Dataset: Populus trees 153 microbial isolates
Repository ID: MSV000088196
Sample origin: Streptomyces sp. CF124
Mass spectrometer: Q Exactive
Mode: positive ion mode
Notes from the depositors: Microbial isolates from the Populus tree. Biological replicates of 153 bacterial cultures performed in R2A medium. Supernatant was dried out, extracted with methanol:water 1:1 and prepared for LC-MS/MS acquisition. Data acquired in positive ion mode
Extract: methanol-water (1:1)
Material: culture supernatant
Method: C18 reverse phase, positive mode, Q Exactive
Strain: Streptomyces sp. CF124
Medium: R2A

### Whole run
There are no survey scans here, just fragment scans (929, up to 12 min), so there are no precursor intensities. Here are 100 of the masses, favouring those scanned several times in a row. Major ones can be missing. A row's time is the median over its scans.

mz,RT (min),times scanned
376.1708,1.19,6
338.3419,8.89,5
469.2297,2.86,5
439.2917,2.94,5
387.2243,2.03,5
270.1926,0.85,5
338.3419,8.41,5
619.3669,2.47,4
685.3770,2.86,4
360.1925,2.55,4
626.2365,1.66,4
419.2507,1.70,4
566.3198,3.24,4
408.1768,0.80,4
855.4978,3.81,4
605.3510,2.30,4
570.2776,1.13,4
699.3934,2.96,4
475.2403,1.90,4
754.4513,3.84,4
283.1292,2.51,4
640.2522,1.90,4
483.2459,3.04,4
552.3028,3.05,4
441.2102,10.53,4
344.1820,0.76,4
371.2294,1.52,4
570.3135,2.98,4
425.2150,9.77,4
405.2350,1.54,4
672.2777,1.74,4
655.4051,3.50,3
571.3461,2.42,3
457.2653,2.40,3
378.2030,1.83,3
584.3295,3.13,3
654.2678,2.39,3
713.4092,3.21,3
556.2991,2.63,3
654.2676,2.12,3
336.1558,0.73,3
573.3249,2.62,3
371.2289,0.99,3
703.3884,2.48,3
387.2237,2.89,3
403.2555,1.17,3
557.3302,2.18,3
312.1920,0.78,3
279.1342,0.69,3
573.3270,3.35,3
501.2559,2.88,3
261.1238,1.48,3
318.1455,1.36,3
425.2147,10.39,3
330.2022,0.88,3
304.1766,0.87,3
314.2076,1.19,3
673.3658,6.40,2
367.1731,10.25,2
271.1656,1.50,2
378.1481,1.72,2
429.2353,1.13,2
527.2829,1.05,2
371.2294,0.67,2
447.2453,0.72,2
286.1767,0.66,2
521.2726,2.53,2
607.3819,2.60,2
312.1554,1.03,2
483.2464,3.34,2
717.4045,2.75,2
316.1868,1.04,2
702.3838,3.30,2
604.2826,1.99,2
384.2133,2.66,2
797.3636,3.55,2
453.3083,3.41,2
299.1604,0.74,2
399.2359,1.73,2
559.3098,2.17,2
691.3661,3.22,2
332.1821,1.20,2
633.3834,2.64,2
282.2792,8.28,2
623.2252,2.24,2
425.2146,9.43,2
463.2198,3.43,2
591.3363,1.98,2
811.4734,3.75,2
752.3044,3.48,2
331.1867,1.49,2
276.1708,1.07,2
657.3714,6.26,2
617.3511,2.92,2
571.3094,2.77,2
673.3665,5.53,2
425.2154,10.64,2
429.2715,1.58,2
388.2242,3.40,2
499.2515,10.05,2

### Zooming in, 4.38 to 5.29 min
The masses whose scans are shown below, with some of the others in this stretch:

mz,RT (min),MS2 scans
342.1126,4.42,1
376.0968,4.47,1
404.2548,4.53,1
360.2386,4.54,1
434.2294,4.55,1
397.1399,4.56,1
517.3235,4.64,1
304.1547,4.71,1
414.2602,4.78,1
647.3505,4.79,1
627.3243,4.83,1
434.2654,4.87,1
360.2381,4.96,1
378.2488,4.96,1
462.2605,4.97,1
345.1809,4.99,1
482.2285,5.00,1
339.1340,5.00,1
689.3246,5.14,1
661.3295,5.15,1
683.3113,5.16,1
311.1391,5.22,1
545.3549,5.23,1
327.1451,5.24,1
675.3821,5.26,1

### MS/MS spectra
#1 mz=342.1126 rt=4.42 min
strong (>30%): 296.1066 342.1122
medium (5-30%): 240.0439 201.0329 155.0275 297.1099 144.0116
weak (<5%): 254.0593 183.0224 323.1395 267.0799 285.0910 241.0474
Precursor loses CH2O2 to 296.1066. Ranked ion formulas (unconfirmed): C14H20N3O5S+, score 0.38. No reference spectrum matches.

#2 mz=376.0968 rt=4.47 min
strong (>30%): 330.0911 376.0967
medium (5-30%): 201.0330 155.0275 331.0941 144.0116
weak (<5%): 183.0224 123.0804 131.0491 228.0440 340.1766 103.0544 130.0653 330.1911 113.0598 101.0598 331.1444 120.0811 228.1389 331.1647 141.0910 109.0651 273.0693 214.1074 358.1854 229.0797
Precursor loses CH2O2 to 330.0911. Ranked ion formulas (unconfirmed): C17H18N3O5S+, score 0.78. The first would be C17H17N3O5S as [M+H]+. Under C17H18N3O5S+: assigned product ions: 330.0911 C16H16N3O3S+, 155.0275 C6H7N2OS+, 144.0116 C5H6NO2S+. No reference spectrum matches.

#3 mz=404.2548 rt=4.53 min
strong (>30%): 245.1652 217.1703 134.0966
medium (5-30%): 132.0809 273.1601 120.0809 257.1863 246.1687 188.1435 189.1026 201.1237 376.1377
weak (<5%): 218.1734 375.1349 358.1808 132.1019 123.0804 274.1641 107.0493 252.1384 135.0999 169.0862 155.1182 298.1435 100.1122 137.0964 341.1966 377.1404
C22H34N3O4+; most likely C22H33N3O4 as [M+H]+. No structure assigned. Confidence 0.88. Class: Carboxylic acids and derivatives.
Assigned peaks: 120.0809 C8H10N+; 132.0809 C9H10N+; 134.0966 C9H12N+; 188.1435 C13H18N+; 189.1026 C11H13N2O+; 217.1703 C14H21N2+ loss of C8H13NO4; 245.1652 C15H21N2O+ loss of C7H13NO3; 257.1863 C13H25N2O3+ loss of C9H9NO; 273.1601 C16H21N2O2+ loss of C6H13NO2

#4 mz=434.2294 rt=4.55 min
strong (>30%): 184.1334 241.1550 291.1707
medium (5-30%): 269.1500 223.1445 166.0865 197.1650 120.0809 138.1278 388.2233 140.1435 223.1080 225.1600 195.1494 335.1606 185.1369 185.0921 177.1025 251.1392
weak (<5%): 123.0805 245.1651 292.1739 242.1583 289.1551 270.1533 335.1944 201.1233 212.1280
C22H32N3O6+; most likely C22H31N3O6 as [M+H]+. No structure assigned. Confidence 0.73.
Assigned peaks: 120.0809 C8H10N+; 138.1278 C9H16N+; 140.1435 C9H18N+; 166.0865 C9H12NO2+; 177.1025 C10H13N2O+; 184.1334 C10H18NO2+; 185.0921 C8H13N2O3+; 195.1494 C11H19N2O+; 197.1650 C11H21N2O+; 223.1080 C11H15N2O3+; 223.1445 C12H19N2O2+; 225.1600 C12H21N2O2+; 241.1550 C12H21N2O3+ loss of C10H11NO3; 251.1392 C13H19N2O3+ loss of C9H13NO3; 269.1500 C13H21N2O4+ loss of C9H11NO2; 291.1707 C16H23N2O3+ loss of C6H9NO3; 335.1606 C17H23N2O5+ loss of C5H9NO; 388.2233 C21H30N3O4+ loss of CH2O2

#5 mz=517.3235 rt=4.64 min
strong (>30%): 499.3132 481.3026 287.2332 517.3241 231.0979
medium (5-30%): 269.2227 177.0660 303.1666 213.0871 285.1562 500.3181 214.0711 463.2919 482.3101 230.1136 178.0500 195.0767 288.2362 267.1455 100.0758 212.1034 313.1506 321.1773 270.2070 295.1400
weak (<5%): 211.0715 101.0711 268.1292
Best ion formula, uncertain: C24H45N4O8+. Confidence 0.82.
Assigned peaks: 100.0758 C5H10NO+; 101.0711 C4H9N2O+; 177.0660 C9H9N2O2+; 178.0500 C9H8NO3+; 195.0767 C9H11N2O3+; 211.0715 C9H11N2O4+; 212.1034 C9H14N3O3+; 213.0871 C9H13N2O4+; 214.0711 C9H12NO5+; 230.1136 C9H16N3O4+; 231.0979 C9H15N2O5+; 267.1455 C12H19N4O3+; 268.1292 C12H18N3O4+; 269.2227 C15H29N2O2+; 270.2070 C15H28NO3+; 285.1562 C12H21N4O4+; 287.2332 C15H31N2O3+; 295.1400 C12H23O8+; 303.1666 C12H23N4O5+; 313.1506 C13H21N4O5+; 321.1773 C12H25N4O6+ loss of C12H20O2; 463.2919 C24H39N4O5+ loss of 3 H2O; 481.3026 C24H41N4O6+ loss of 2 H2O; 482.3101 C24H42N4O6+•; 499.3132 C24H43N4O7+ loss of H2O; 517.3241 precursor

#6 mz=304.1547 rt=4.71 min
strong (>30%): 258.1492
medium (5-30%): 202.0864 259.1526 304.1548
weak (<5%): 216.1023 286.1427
C17H22NO4+; most likely C17H21NO4 as [M+H]+. No structure assigned. Confidence 0.99.
Assigned peaks: 202.0864 C12H12NO2+ loss of C5H10O2; 258.1492 C16H20NO2+ loss of CH2O2; 304.1548 precursor

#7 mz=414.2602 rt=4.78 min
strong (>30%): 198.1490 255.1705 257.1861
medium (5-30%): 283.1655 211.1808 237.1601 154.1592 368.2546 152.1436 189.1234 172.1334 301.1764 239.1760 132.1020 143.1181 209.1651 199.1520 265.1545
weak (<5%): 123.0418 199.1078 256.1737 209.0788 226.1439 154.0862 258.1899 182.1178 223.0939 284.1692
C20H36N3O6+; most likely C20H35N3O6 as [M+H]+. No structure assigned. Confidence 0.92.
Assigned peaks: 132.1020 C6H14NO2+; 143.1181 C7H15N2O+; 152.1436 C10H18N+; 154.1592 C10H20N+; 172.1334 C9H18NO2+; 189.1234 C8H17N2O3+; 198.1490 C11H20NO2+; 199.1078 C9H15N2O3+; 209.1651 C12H21N2O+; 211.1808 C12H23N2O+; 237.1601 C13H21N2O2+ loss of C7H15NO4; 239.1760 C13H23N2O2+ loss of C7H13NO4; 255.1705 C13H23N2O3+ loss of C7H13NO3; 257.1861 C13H25N2O3+ loss of C7H11NO3; 265.1545 C14H21N2O3+ loss of C6H15NO3; 283.1655 C14H23N2O4+ loss of C6H13NO2; 301.1764 C14H25N2O5+ loss of C6H11NO; 368.2546 C19H34N3O4+ loss of CH2O2

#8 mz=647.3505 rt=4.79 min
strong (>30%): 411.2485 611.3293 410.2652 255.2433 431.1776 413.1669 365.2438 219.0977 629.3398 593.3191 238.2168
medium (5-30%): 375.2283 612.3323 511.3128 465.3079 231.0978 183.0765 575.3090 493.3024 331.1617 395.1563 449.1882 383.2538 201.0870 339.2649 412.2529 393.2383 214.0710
Precursor loses H2O to 629.3398, 2 H2O to 611.3293, 3 H2O to 593.3191. Ranked ion formulas (unconfirmed): C29H51N4O12+, score 0.36. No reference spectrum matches.

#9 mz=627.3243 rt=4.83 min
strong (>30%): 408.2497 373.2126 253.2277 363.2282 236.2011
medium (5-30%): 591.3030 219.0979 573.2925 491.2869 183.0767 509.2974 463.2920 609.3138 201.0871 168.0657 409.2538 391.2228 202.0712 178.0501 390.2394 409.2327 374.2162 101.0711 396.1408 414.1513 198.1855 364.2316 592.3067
Precursor loses H2O to 609.3138, 2 H2O to 591.3030, 3 H2O to 573.2925. Small ions: 168.0657 C8H10NO3+, 101.0711 C4H9N2O+. Ranked ion formulas (unconfirmed): C29H47N4O11+, score 0.31. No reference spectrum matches.

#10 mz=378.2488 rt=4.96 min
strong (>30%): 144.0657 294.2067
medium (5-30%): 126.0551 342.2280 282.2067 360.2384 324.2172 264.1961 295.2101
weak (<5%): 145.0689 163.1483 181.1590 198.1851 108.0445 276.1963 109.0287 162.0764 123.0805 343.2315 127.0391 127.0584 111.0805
The ion is C18H36NO7+. Confidence 1.00.
Assigned peaks: 126.0551 C6H8NO2+; 144.0657 C6H10NO3+; 264.1961 C16H26NO2+; 282.2067 C16H28NO3+; 294.2067 C17H28NO3+; 324.2172 C18H30NO4+ loss of 3 H2O; 342.2280 C18H32NO5+ loss of 2 H2O; 360.2384 C18H34NO6+ loss of H2O

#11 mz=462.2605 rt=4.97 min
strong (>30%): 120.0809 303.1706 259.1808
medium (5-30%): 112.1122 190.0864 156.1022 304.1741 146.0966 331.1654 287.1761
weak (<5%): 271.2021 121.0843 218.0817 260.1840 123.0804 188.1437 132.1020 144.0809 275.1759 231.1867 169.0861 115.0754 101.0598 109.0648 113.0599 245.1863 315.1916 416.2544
C24H36N3O6+; most likely C24H35N3O6 as [M+H]+. No structure assigned. Confidence 0.87. Class: Carboxylic acids and derivatives.
Assigned peaks: 112.1122 C7H14N+; 120.0809 C8H10N+; 146.0966 C10H12N+; 156.1022 C8H14NO2+; 190.0864 C11H12NO2+; 259.1808 C16H23N2O+; 271.2021 C14H27N2O3+ loss of C10H9NO3; 287.1761 C17H23N2O2+ loss of C7H13NO4; 303.1706 C17H23N2O3+ loss of C7H13NO3; 331.1654 C18H23N2O4+ loss of C6H13NO2

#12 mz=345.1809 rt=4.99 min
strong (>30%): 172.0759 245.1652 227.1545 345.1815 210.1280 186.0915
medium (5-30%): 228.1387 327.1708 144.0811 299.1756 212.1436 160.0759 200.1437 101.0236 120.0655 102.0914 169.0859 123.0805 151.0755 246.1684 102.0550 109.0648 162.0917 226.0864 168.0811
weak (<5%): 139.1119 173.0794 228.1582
C19H25N2O4+; most likely C19H24N2O4 as [M+H]+. No structure assigned. Confidence 0.85.
Assigned peaks: 101.0236 C4H5O3+; 102.0550 C4H8NO2+; 102.0914 C5H12NO+; 109.0648 C7H9O+; 120.0655 C4H10NO3+; 123.0805 C8H11O+; 139.1119 C9H15O+; 144.0811 C10H10N+; 151.0755 C9H11O2+ loss of C10H14N2O2; 160.0759 C10H10NO+ loss of C9H15NO3; 162.0917 C10H12NO+ loss of C9H13NO3; 168.0811 C12H10N+ loss of C7H15NO4; 169.0859 C9H13O3+ loss of C10H12N2O; 172.0759 C11H10NO+ loss of C8H15NO3; 186.0915 C12H12NO+ loss of C7H13NO3; 200.1437 C14H18N+ loss of C5H7NO4; 210.1280 C15H16N+ loss of C4H9NO4; 212.1436 C15H18N+ loss of C4H7NO4; 226.0864 C14H12NO2+ loss of C5H13NO2; 227.1545 C15H19N2+ loss of C4H6O4; 228.1387 C15H18NO+ loss of C4H7NO3; 245.1652 C15H21N2O+ loss of C4H4O3; 299.1756 C18H23N2O2+ loss of CH2O2; 327.1708 C19H23N2O3+ loss of H2O; 345.1815 precursor

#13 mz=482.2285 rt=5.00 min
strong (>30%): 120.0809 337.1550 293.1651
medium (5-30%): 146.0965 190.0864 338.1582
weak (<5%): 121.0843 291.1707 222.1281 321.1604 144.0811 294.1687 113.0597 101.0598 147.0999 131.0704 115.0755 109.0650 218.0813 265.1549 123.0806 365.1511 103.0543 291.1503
C26H32N3O6+; most likely C26H31N3O6 as [M+H]+. No structure assigned. Confidence 0.87.
Assigned peaks: 120.0809 C8H10N+; 146.0965 C10H12N+; 190.0864 C11H12NO2+; 291.1707 C16H23N2O3+ loss of C10H9NO3; 293.1651 C19H21N2O+ loss of C7H11NO5; 337.1550 C20H21N2O3+ loss of C6H11NO3

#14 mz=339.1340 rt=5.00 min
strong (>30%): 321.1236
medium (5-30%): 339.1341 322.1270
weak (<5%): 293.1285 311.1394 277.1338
C19H19N2O4+; most likely C19H18N2O4 as [M+H]+. No structure assigned. Confidence 0.97.
Assigned peaks: 293.1285 C18H17N2O2+ loss of CH2O2; 321.1236 C19H17N2O3+ loss of H2O; 339.1341 precursor

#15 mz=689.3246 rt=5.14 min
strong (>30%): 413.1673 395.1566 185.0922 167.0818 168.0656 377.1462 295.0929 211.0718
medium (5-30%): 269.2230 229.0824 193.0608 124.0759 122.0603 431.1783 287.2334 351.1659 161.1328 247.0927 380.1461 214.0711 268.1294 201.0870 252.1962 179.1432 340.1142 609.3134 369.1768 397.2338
Small ions: 168.0656 C8H10NO3+, 167.0818 C8H11N2O2+, 161.1328 C12H17+, 124.0759 C7H10NO+, 122.0603 C7H8NO+. Ranked ion formulas (unconfirmed): C30H49N4O14+, score 0.12. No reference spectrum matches.

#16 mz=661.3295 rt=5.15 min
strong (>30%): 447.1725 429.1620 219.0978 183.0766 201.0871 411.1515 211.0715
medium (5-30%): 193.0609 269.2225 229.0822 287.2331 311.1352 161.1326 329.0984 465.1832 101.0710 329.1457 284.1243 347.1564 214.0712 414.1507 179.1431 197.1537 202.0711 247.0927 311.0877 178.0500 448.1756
Ranked ion formulas (unconfirmed): C29H49N4O13+, score 0.73. The first would be C29H48N4O13 as [M+H]+. Under C29H49N4O13+: fragments: 465.1832 C17H29N4O11+, 447.1725 C17H27N4O10+, 429.1620 C17H25N4O9+, 414.1507 C17H24N3O9+, 411.1515 C17H23N4O8+, 347.1564 C13H23N4O7+, 329.1457 C13H21N4O6+, 329.0984 C13H17N2O8+, 311.1352 C13H19N4O5+, 311.0877 C13H15N2O7+, 287.2331 C15H31N2O3+, 284.1243 C12H18N3O5+, 269.2225 C15H29N2O2+, 247.0927 C9H15N2O6+, 229.0822 C9H13N2O5+, 219.0978 C8H15N2O5+, 214.0712 C9H12NO5+, 211.0715 C9H11N2O4+, 202.0711 C8H12NO5+, 201.0871 C8H13N2O4+, 197.1537 C12H21O2+, 193.0609 C9H9N2O3+, 183.0766 C8H11N2O3+, 179.1431 C12H19O+, 178.0500 C9H8NO3+, 161.1326 C12H17+, 101.0710 C4H9N2O+. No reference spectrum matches.

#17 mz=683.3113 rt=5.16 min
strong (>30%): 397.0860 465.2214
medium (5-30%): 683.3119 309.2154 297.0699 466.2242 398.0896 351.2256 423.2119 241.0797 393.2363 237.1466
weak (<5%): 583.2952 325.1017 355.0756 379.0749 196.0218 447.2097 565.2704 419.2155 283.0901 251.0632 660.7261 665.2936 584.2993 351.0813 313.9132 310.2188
Ranked ion formulas (unconfirmed): C29H48N4NaO13+, score 0.26. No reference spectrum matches.

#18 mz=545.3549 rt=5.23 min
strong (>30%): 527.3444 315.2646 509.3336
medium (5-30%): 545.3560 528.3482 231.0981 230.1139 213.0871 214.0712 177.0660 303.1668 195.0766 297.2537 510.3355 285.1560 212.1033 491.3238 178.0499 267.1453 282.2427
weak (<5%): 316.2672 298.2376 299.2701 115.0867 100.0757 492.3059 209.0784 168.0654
C26H49N4O8+; most likely C26H48N4O8 as [M+H]+. No structure assigned. Confidence 0.95.
Assigned peaks: 177.0660 C9H9N2O2+; 178.0499 C9H8NO3+; 195.0766 C9H11N2O3+; 212.1033 C9H14N3O3+; 213.0871 C9H13N2O4+; 214.0712 C9H12NO5+; 230.1139 C9H16N3O4+; 231.0981 C9H15N2O5+; 267.1453 C12H19N4O3+; 282.2427 C17H32NO2+; 285.1560 C12H21N4O4+; 297.2537 C17H33N2O2+; 303.1668 C12H23N4O5+; 315.2646 C17H35N2O3+; 491.3238 C26H43N4O5+ loss of 3 H2O; 509.3336 C26H45N4O6+ loss of 2 H2O; 527.3444 C26H47N4O7+ loss of H2O; 545.3560 precursor

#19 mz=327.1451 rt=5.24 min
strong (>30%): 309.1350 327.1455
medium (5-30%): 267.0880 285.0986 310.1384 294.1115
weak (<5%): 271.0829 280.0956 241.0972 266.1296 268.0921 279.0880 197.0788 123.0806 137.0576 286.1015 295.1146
Best ion formula, uncertain: C17H19N4O3+. Confidence 0.85.
Assigned peaks: 267.0880 C14H11N4O2+ loss of C3H8O; 271.0829 C13H11N4O3+ loss of C4H8; 285.0986 C14H13N4O3+ loss of C3H6; 294.1115 C16H14N4O2+•; 309.1350 C17H17N4O2+ loss of H2O; 327.1455 precursor

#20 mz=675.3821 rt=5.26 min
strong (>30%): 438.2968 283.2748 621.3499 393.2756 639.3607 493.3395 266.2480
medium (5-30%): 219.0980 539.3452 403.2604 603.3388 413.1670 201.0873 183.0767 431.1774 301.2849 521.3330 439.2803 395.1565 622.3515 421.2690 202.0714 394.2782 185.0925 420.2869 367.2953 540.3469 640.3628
Precursor loses 2 H2O to 639.3607, 3 H2O to 621.3499. Ranked ion formulas (unconfirmed): C31H55N4O12+, score 0.17. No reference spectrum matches.

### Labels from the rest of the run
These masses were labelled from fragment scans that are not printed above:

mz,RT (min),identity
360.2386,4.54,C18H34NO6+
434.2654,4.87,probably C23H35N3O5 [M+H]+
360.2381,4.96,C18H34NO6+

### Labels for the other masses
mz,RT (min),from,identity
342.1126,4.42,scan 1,not assigned
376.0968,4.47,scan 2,not assigned
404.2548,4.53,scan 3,probably C22H33N3O4 [M+H]+
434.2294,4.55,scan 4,probably C22H31N3O6 [M+H]+
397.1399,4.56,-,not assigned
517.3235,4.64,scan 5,tentatively C24H45N4O8+
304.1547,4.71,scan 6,probably C17H21NO4 [M+H]+
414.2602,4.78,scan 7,probably C20H35N3O6 [M+H]+
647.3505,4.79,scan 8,not assigned
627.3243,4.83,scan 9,not assigned
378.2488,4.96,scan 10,C18H36NO7+
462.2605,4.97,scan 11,probably C24H35N3O6 [M+H]+
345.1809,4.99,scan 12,probably C19H24N2O4 [M+H]+
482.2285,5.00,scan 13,probably C26H31N3O6 [M+H]+
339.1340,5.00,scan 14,probably C19H18N2O4 [M+H]+
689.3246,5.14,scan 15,not assigned
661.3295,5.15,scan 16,not assigned
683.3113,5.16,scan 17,not assigned
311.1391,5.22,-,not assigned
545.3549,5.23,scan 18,probably C26H48N4O8 [M+H]+
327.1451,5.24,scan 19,tentatively C17H19N4O3+
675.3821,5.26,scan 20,not assigned